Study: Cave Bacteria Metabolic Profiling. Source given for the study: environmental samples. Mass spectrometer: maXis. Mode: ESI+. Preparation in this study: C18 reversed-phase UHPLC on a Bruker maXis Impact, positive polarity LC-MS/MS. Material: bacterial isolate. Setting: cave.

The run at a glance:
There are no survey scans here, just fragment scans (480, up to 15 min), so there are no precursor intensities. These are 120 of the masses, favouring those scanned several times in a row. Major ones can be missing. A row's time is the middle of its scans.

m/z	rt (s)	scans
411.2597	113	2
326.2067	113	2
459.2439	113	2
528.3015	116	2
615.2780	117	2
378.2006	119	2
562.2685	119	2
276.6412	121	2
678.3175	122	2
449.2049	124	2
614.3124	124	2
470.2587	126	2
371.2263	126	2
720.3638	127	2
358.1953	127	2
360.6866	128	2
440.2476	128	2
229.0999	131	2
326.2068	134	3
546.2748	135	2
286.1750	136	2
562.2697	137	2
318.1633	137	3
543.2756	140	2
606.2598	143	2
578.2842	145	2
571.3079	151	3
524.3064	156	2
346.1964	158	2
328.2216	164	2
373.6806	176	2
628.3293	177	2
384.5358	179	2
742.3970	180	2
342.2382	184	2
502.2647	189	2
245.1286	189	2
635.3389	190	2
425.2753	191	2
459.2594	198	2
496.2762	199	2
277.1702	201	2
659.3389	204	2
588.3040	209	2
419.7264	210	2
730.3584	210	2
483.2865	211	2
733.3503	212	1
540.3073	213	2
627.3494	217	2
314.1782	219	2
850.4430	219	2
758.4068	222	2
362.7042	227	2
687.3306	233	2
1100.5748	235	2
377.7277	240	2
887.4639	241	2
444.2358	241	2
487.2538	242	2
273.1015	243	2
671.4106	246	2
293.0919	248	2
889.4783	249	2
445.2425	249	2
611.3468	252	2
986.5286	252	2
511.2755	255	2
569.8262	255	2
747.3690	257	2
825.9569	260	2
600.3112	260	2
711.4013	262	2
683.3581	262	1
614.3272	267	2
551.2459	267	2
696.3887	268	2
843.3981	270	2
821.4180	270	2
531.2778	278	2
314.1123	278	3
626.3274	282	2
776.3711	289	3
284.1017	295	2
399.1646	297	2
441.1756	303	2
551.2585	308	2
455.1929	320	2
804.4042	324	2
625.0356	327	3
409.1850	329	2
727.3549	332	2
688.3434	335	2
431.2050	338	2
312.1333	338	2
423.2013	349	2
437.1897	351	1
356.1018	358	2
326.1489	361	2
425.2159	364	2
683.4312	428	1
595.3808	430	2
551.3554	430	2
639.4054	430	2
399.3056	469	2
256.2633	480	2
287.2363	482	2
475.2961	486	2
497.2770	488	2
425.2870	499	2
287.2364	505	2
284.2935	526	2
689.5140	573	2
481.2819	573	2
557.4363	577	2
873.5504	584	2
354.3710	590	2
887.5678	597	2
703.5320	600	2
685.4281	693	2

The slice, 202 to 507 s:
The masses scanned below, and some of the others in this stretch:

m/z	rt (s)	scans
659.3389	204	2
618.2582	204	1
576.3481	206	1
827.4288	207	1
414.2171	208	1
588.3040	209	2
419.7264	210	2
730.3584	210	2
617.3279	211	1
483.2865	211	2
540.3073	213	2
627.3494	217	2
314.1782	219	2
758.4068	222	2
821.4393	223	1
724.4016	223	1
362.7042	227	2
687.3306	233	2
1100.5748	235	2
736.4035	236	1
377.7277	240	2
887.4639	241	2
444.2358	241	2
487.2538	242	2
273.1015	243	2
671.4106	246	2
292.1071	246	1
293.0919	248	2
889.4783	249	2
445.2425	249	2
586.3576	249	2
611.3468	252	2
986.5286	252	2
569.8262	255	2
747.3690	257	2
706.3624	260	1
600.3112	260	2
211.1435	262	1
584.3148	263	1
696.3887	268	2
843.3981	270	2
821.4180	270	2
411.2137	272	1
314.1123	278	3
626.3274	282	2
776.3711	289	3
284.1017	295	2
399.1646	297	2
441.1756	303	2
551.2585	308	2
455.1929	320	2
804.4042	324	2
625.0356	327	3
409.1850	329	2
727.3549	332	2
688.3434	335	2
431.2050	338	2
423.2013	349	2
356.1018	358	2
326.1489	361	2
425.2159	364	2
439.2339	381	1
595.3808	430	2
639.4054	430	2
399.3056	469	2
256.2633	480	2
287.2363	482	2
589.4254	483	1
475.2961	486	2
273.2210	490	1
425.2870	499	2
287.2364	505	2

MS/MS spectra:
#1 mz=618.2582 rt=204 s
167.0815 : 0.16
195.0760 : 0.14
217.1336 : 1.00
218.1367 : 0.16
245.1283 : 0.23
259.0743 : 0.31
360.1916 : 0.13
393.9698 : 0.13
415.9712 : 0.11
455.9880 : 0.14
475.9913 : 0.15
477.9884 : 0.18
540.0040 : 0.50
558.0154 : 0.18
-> C29H40N5O8S+; most likely C29H39N5O8S as [M+H]+. No structure assigned. Confidence 0.98. Class: Polypeptides.
Peak assignments: 245.1283: C14H17N2O2+; 217.1336: C13H17N2O+; 195.0760: C9H11N2O3+; 167.0815: C8H11N2O2+
Candidates for C29H39N5O8S [M+H]+, with the chance of each: CS(=O)CCC(NC(=O)C1CCC(=O)N1)C(=O)N1CCCC1C(=O)NC(Cc1ccccc1)C(=O)N1CCCC1C(=O)O (in silico): 0.20; something else: 0.80

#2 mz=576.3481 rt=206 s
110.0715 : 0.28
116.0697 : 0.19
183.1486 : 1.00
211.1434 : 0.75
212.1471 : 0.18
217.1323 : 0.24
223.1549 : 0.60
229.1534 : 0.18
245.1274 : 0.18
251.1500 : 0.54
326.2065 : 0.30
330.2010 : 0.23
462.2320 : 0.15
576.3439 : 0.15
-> C28H46N7O6+; most likely C28H45N7O6 as [M+H]+. No structure assigned. Confidence 0.96. Class: Polypeptides.
Peak assignments: 576.3439: precursor; 462.2320: C22H32N5O6+; 229.1534: C11H21N2O3+; 211.1434: C11H19N2O2+; 183.1486: C10H19N2O+; 110.0715: C5H8N3+
Candidates for C28H45N7O6 [M+H]+, with the chance of each: CC(C)CC(NC(=O)C1CCCN1C(=O)C(CC(C)C)NC(=O)C(N)Cc1cnc[nH]1)C(=O)N1CCCC1C(=O)O: 0.13; CCC(C)C(NC(=O)C1CCCN1C(=O)C(NC(=O)C(N)Cc1cnc[nH]1)C(C)CC)C(=O)N1CCCC1C(=O)O (in silico): 0.04; CCC(C)C(NC(=O)C(N)Cc1cnc[nH]1)C(=O)N1CCCC1C(=O)NC(CC(C)C)C(=O)N1CCCC1C(=O)O (in silico): 0.03; something else: 0.80

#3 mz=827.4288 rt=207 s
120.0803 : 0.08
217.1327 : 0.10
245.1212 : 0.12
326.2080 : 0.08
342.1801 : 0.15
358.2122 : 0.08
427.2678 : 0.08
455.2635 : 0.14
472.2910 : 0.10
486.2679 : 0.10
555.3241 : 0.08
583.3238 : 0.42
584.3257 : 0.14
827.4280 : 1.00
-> C40H59N8O11+; most likely C40H58N8O11 as [M+H]+. No structure assigned. Confidence 0.94. Class: Polypeptides.
Peak assignments: 827.4280: precursor; 217.1327: C13H17N2O+; 120.0803: C8H10N+

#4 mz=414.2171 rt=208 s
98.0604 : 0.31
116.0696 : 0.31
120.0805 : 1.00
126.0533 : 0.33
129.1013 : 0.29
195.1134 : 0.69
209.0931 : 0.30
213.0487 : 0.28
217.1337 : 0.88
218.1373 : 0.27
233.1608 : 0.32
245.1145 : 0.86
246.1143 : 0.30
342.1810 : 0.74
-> By mass alone: 116.0696 C5H10NO2+.

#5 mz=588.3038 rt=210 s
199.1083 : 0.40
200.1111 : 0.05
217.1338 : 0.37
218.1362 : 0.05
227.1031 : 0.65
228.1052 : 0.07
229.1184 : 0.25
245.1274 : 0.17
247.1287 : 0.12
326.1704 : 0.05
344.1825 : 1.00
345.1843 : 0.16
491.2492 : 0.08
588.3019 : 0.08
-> C29H42N5O8+; most likely C29H41N5O8 as [M+H]+. No structure assigned. Confidence 0.99.
Peak assignments: 588.3019: precursor; 491.2492: C24H35N4O7+; 247.1287: C10H19N2O5+; 229.1184: C10H17N2O4+; 227.1031: C10H15N2O4+; 217.1338: C13H17N2O+; 199.1083: C9H15N2O3+
Candidates for C29H41N5O8 [M+H]+, with the chance of each: CC(C)C(NC(=O)C(CCC(=O)O)NC(=O)C1CCCN1C(=O)C(Cc1ccccc1)NC(=O)C1CCCN1)C(=O)O (in silico): 0.18; CC(C)C(NC(=O)C(CCC(=O)O)NC(=O)C1CCCN1C(=O)C1CCCN1C(=O)C(N)Cc1ccccc1)C(=O)O (in silico): 0.03; something else: 0.79

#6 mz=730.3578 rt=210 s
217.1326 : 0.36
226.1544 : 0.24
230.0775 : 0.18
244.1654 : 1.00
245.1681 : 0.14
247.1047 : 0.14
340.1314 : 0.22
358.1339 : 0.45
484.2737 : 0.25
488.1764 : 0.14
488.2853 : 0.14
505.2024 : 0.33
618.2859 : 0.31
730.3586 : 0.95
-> C35H52N7O8S+; most likely C35H51N7O8S as [M+H]+. No structure assigned. A better scan would help confirm this. Confidence 0.89.
Peak assignments: 730.3586: precursor; 247.1047: C8H15N4O5+; 244.1654: C11H22N3O3+; 226.1544: C11H20N3O2+; 217.1326: C13H17N2O+
Candidates for C35H51N7O8S [M+H]+, with the chance of each: CSCCC(NC(=O)C1CCC(=O)N1)C(=O)N1CCCC1C(=O)NC(Cc1ccccc1)C(=O)N1CCCC1C(=O)NC(CCCCN)C(=O)O (in silico): 0.19; something else: 0.81

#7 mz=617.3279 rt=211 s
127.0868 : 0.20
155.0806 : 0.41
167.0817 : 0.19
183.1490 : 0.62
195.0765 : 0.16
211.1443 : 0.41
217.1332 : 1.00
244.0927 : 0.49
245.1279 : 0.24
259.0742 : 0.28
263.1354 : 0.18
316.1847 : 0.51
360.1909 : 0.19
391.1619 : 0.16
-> C30H45N6O8+; most likely C30H44N6O8 as [M+H]+. No structure assigned. Confidence 0.94. Class: Polypeptides.
Peak assignments: 263.1354: C9H19N4O5+; 245.1279: C14H17N2O2+; 244.0927: C9H14N3O5+; 217.1332: C13H17N2O+; 211.1443: C11H19N2O2+; 195.0765: C9H11N2O3+; 183.1490: C10H19N2O+; 167.0817: C8H11N2O2+; 155.0806: C7H11N2O2+; 127.0868: C6H11N2O+

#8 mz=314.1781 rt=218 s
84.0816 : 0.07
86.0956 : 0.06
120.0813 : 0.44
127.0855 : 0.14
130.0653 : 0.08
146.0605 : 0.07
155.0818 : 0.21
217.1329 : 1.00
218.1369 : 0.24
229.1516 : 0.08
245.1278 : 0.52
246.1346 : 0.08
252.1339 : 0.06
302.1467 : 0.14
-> By mass alone: 86.0956 C5H12N+, 84.0816 C5H10N+.

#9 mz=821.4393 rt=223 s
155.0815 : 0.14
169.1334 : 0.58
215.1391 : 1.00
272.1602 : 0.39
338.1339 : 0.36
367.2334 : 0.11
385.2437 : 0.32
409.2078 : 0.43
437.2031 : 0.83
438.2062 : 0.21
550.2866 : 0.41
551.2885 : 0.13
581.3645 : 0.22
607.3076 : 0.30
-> C38H61N8O12+; most likely C38H60N8O12 as [M+H]+. No structure assigned. Confidence 0.93.
Peak assignments: 215.1391: C10H19N2O3+; 169.1334: C9H17N2O+; 155.0815: C7H11N2O2+
Candidates for C38H60N8O12 [M+H]+, with the chance of each: CC(C)CC(NC(=O)C(NC(=O)C1CCCN1C(=O)C(CCC(=O)O)NC(=O)C1CCC(=O)N1)C(C)C)C(=O)NCC(=O)N1CCCC1C(=O)NC(C(=O)O)C(C)C (in silico): 0.20; something else: 0.80

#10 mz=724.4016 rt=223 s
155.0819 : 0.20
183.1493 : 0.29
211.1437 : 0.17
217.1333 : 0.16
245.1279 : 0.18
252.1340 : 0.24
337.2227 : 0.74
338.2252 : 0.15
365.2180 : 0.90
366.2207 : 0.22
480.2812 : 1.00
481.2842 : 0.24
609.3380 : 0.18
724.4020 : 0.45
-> C37H54N7O8+; most likely C37H53N7O8 as [M+H]+. No structure assigned. Confidence 0.99.
Peak assignments: 724.4020: precursor; 252.1340: C12H18N3O3+; 245.1279: C14H17N2O2+; 217.1333: C13H17N2O+; 211.1437: C11H19N2O2+; 183.1493: C10H19N2O+; 155.0819: C7H11N2O2+
Candidates for C37H53N7O8 [M+H]+, with the chance of each: CCC(C)C(NC(=O)C1CCCN1C(=O)CNC(=O)C1CCCN1C(=O)C(Cc1ccccc1)NC(=O)C1CCCN1)C(=O)N1CCCC1C(=O)O (in silico): 0.15; CC(C)CC(NC(=O)C1CCCN1C(=O)CNC(=O)C1CCCN1C(=O)C(Cc1ccccc1)NC(=O)C1CCCN1)C(=O)N1CCCC1C(=O)O (in silico): 0.03; something else: 0.82

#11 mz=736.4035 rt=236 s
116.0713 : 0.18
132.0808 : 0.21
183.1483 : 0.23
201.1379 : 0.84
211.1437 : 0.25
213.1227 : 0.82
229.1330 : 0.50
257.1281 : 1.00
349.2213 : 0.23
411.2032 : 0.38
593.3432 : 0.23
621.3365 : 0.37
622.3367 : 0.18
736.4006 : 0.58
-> C38H54N7O8+; most likely C38H53N7O8 as [M+H]+. No structure assigned. Confidence 0.93.
Peak assignments: 736.4006: precursor; 257.1281: C15H17N2O2+; 229.1330: C14H17N2O+; 213.1227: C10H17N2O3+; 211.1437: C11H19N2O2+; 201.1379: C13H17N2+; 183.1483: C10H19N2O+; 132.0808: C9H10N+; 116.0713: C5H10NO2+

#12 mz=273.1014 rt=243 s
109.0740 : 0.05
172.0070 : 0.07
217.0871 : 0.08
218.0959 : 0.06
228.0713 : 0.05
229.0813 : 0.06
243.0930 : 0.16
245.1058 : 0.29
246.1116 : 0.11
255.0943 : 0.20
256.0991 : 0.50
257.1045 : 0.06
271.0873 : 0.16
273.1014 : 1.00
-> C18H13N2O+; most likely C18H12N2O as [M+H]+. No structure assigned. Confidence 0.86.
Peak assignments: 273.1014: precursor; 255.0943: C18H11N2+; 245.1058: C17H13N2+; 243.0930: C17H11N2+; 218.0959: C16H12N+
Candidates for C18H12N2O [M+H]+, with the chance of each: 5,7-dihydroindolo[2,3-b]carbazol-6-ol, Oc1c2[nH]c3ccccc3c2cc2c1[nH]c1ccccc12: 0.33; 3-(quinolin-4-ylmethylidene)-1H-indol-2-one, O=C1Nc2ccccc2C1=Cc1ccnc2ccccc12: 0.08; something else: 0.59

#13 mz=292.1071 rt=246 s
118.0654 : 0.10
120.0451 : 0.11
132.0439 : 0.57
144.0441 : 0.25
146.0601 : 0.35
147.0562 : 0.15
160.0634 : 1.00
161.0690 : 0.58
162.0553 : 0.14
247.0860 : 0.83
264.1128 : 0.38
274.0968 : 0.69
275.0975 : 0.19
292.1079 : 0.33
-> C17H14N3O2+; most likely C17H13N3O2 as [M+H]+. No structure assigned. Confidence 0.99.
Peak assignments: 292.1079: precursor; 274.0968: C17H12N3O+; 264.1128: C16H14N3O+; 247.0860: C16H11N2O+; 162.0553: C9H8NO2+; 147.0562: C8H7N2O+; 146.0601: C9H8NO+; 144.0441: C9H6NO+; 132.0439: C8H6NO+; 120.0451: C7H6NO+; 118.0654: C8H8N+

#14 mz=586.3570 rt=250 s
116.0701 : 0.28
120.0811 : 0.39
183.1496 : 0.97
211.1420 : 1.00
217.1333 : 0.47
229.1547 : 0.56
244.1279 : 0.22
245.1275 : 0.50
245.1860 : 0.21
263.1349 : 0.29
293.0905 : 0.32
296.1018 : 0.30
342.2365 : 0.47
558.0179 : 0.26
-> C31H48N5O6+; most likely C31H47N5O6 as [M+H]+. No structure assigned. A better scan would help confirm this. Confidence 0.79.
Peak assignments: 263.1349: C9H19N4O5+; 245.1860: C12H25N2O3+; 229.1547: C11H21N2O3+; 217.1333: C13H17N2O+; 183.1496: C10H19N2O+; 120.0811: C8H10N+; 116.0701: C5H10NO2+

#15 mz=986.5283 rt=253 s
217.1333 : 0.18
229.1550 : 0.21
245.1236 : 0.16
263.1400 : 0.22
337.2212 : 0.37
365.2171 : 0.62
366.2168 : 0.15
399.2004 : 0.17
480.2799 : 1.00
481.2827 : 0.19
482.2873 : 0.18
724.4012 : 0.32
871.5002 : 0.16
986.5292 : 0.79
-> C51H72N9O11+; most likely C51H71N9O11 as [M+H]+. No structure assigned. Confidence 0.93. Class: Carboxylic acids and derivatives.
Peak assignments: 986.5292: precursor; 263.1400: C14H19N2O3+; 229.1550: C11H21N2O3+; 217.1333: C13H17N2O+
Candidates for C51H71N9O11 [M+H]+, with the chance of each: CCC(C)C(NC(=O)C1CCCN1C(=O)CNC(=O)C1CCCN1C(=O)C(Cc1ccccc1)NC(=O)C1CCCN1C(=O)C(Cc1ccc(O)cc1)NC(=O)C(N)C(C)C)C(=O)N1CCCC1C(=O)O: 0.52; CC(C)CC(NC(=O)C1CCCN1C(=O)CNC(=O)C1CCCN1C(=O)C(Cc1ccccc1)NC(=O)C1CCCN1C(=O)C(Cc1ccc(O)cc1)NC(=O)C(N)C(C)C)C(=O)N1CCCC1C(=O)O (in silico): 0.03; something else: 0.45

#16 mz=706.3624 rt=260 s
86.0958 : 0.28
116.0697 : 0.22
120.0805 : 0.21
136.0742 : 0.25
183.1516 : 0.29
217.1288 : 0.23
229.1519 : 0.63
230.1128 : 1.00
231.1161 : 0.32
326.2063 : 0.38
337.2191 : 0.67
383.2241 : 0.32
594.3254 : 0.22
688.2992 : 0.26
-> By mass alone: 116.0697 C5H10NO2+, 86.0958 C5H12N+. Often a marker: 86.0958 (leucine or isoleucine immonium); isomers are possible.

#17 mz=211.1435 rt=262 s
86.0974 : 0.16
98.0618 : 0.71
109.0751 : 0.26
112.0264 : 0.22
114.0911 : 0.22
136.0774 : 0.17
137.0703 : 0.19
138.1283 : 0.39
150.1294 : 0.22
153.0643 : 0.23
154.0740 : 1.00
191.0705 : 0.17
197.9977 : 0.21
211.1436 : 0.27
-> Tentative composition C11H19N2O2+. Confidence 0.87.
Peak assignments: 211.1436: precursor; 153.0643: C7H9N2O2+; 150.1294: C10H16N+; 138.1283: C9H16N+; 137.0703: C7H9N2O+; 136.0774: C8H10NO+; 114.0911: C6H12NO+; 109.0751: C6H9N2+; 98.0618: C5H8NO+; 86.0974: C5H12N+
Candidates for C11H18N2O2 [M+H]+, with the chance of each: Cyclo(proline-leucine), CC(C)CC1NC(=O)C2CCCN2C1=O: 0.34; something else: 0.66

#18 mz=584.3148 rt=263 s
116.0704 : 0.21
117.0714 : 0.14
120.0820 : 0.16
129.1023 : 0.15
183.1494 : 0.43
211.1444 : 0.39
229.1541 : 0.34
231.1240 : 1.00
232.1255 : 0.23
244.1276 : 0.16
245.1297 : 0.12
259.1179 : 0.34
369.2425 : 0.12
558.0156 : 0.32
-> By mass alone: 116.0704 C5H10NO2+.

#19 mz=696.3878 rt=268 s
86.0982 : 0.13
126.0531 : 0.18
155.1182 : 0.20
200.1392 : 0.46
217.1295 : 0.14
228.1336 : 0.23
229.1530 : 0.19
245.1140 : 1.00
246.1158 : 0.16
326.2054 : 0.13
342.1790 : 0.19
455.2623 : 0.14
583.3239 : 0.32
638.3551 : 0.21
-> By mass alone: 86.0982 C5H12N+.

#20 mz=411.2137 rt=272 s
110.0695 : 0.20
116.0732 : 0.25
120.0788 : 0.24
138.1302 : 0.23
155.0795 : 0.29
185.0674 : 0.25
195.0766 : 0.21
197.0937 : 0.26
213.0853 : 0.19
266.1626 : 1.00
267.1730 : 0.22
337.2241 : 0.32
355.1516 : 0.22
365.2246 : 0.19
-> Precursor loses C4H8 to 355.1516.

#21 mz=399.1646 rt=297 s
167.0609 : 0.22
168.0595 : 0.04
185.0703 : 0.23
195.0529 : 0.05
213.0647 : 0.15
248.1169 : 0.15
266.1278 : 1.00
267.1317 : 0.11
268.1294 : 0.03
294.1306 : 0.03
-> C20H23N4O5+; most likely C20H22N4O5 as [M+H]+. No structure assigned. Confidence 0.96.
Peak assignments: 266.1278: C16H16N3O+; 248.1169: C16H14N3+; 213.0647: C12H9N2O2+; 185.0703: C11H9N2O+; 167.0609: C11H7N2+
Candidates for C20H22N4O5 [M+H]+, with the chance of each: CC(C)C(NC(=O)c1cc2c(cn1)[nH]c1ccccc12)C(=O)NC(CO)C(=O)O (in silico): 0.20; something else: 0.80

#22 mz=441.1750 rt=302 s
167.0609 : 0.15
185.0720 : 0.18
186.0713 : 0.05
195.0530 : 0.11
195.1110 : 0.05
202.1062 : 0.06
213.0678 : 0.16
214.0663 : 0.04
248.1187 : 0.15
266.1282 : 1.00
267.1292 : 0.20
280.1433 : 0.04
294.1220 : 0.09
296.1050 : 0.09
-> C22H25N4O6+; most likely C22H24N4O6 as [M+H]+. No structure assigned. Confidence 0.95.
Peak assignments: 294.1220: C17H16N3O2+; 266.1282: C16H16N3O+; 248.1187: C16H14N3+; 186.0713: C3H12N3O6+; 185.0720: C11H9N2O+; 167.0609: C11H7N2+
Candidates for C22H24N4O6 [M+H]+, with the chance of each: CC(C)C(NC(=O)c1cc2c(cn1)[nH]c1ccccc12)C(=O)NC(CCC(=O)O)C(=O)O (in silico): 0.22; something else: 0.78

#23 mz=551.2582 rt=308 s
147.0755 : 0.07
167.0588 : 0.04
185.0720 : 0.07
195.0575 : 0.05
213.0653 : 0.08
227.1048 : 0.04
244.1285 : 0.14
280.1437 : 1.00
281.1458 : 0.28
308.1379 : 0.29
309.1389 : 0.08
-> C28H35N6O6+; most likely C28H34N6O6 as [M+H]+. No structure assigned. Confidence 0.93.
Peak assignments: 244.1285: C10H18N3O4+; 213.0653: C12H9N2O2+; 195.0575: C12H7N2O+; 185.0720: C11H9N2O+; 167.0588: C11H7N2+; 147.0755: C5H11N2O3+

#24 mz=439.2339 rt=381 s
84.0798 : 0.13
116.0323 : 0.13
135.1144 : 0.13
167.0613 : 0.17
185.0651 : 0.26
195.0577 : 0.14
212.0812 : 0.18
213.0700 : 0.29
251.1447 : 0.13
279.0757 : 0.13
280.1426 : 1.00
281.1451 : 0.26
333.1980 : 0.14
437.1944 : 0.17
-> C24H31N4O4+; most likely C24H30N4O4 as [M+H]+. No structure assigned. Confidence 0.92. Class: Carboxylic acids and derivatives. A better scan would help confirm this.
Peak assignments: 333.1980: C22H25N2O+; 280.1426: C17H18N3O+; 279.0757: C16H11N2O3+; 251.1447: C18H19O+; 213.0700: C17H9+; 212.0812: C12H10N3O+; 195.0577: C12H7N2O+; 185.0651: C6H9N4O3+; 167.0613: C11H7N2+; 135.1144: C5H15N2O2+; 84.0798: C5H10N+

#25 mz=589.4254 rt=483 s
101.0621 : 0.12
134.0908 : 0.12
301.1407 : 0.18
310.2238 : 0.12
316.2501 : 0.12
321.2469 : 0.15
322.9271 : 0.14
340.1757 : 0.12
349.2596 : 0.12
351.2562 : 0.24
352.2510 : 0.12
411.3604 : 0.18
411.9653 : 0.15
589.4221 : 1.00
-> Tentative composition C30H62NaO9+. Another ion of the same compound would help confirm this.

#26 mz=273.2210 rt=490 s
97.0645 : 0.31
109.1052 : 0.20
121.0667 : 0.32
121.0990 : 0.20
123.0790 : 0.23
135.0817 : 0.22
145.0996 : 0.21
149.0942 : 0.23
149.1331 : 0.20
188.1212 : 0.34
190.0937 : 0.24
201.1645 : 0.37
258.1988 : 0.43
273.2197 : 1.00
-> Ion formula C19H29O+; adduct and structure open. Confidence 0.97.
Peak assignments: 273.2197: precursor; 201.1645: C15H21+; 149.1331: C11H17+; 145.0996: C11H13+; 135.0817: C9H11O+; 123.0790: C8H11O+; 121.0667: C8H9O+; 97.0645: C6H9O+
Candidates for C19H28O [M+H]+, with the chance of each: 5a-Androst-3-en-17-one, CC12CCC3C(CCC4C=CCCC43C)C1CCC2=O: 0.06; CC1CCC2C1CCC1C2CC=C2CC(=O)CCC21C: 0.04; something else: 0.90

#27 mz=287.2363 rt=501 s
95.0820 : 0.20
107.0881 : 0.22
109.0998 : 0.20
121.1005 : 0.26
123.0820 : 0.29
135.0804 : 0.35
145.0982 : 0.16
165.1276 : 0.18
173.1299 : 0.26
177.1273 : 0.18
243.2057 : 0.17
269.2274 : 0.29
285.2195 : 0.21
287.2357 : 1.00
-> Ion formula C20H31O+; adduct and structure open. Confidence 0.99.
Peak assignments: 287.2357: precursor; 269.2274: C20H29+; 177.1273: C12H17O+; 165.1276: C11H17O+; 135.0804: C9H11O+; 123.0820: C8H11O+; 121.1005: C9H13+; 109.0998: C8H13+

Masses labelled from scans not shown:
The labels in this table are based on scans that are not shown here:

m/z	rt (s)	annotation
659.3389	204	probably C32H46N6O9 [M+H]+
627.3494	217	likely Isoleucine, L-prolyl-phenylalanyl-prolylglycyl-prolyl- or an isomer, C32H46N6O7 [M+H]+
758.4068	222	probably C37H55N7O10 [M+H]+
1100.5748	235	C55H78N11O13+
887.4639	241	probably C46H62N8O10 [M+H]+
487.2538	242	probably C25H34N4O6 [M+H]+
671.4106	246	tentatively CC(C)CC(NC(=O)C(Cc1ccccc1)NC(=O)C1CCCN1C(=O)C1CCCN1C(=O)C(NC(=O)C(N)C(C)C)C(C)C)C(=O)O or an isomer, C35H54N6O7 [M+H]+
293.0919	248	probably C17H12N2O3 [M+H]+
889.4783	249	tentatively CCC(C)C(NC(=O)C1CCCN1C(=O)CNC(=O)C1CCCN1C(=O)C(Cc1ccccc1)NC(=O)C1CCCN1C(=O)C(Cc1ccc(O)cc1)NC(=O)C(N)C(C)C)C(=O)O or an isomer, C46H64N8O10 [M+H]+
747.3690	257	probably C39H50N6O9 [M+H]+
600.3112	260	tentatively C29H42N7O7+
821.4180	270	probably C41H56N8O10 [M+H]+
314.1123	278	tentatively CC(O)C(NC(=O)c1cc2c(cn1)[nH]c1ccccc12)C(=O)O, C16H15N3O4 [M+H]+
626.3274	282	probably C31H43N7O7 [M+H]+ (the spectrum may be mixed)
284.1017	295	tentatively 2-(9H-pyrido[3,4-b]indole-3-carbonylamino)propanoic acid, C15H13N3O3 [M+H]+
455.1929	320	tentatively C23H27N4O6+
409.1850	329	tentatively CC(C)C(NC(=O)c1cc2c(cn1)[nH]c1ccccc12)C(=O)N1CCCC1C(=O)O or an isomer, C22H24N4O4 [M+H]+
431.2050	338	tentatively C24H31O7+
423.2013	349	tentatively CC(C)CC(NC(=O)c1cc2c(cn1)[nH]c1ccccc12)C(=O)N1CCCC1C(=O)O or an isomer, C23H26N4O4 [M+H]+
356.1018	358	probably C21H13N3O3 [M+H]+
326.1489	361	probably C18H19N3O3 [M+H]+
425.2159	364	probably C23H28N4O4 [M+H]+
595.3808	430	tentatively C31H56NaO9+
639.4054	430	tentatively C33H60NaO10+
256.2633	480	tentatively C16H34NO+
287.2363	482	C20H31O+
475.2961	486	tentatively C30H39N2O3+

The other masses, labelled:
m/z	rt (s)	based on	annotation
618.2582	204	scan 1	probably C29H39N5O8S [M+H]+
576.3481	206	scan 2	probably C28H45N7O6 [M+H]+
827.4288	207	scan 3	probably C40H58N8O11 [M+H]+
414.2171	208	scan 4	unknown
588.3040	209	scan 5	probably C29H41N5O8 [M+H]+
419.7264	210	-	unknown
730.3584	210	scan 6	probably C35H51N7O8S [M+H]+
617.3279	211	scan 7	probably C30H44N6O8 [M+H]+
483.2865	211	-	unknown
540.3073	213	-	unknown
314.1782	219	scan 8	unknown
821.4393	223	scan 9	probably C38H60N8O12 [M+H]+
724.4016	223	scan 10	probably C37H53N7O8 [M+H]+
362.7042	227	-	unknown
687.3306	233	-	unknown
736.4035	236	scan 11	probably C38H53N7O8 [M+H]+
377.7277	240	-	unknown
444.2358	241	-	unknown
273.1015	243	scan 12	probably C18H12N2O [M+H]+
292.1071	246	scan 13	probably C17H13N3O2 [M+H]+
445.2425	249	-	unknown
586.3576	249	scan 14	probably C31H47N5O6 [M+H]+
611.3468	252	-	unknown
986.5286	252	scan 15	probably C51H71N9O11 [M+H]+
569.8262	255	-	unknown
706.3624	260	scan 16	unknown
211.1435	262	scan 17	tentatively C11H19N2O2+
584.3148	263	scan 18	unknown
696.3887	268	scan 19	unknown
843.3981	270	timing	probably [M+Na]+ of the molecule that gives 821.4180 (C41H56N8O10)
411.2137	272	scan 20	unknown
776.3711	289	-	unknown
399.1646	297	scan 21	probably C20H22N4O5 [M+H]+
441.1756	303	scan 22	probably C22H24N4O6 [M+H]+
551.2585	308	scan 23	probably C28H34N6O6 [M+H]+
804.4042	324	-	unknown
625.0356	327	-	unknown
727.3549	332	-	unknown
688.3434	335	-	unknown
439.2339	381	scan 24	probably C24H30N4O4 [M+H]+
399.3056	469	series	probably an ethoxylated polymer, one of a series 44.026 Da apart in neutral mass
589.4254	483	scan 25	tentatively C30H62NaO9+
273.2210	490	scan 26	C19H29O+
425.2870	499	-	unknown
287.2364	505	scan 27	C20H31O+

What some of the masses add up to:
- At 270 s, 2 masses probably come from one molecule, C41H56N8O10: 821.4180 [M+H]+ and 843.3981 [M+Na]+.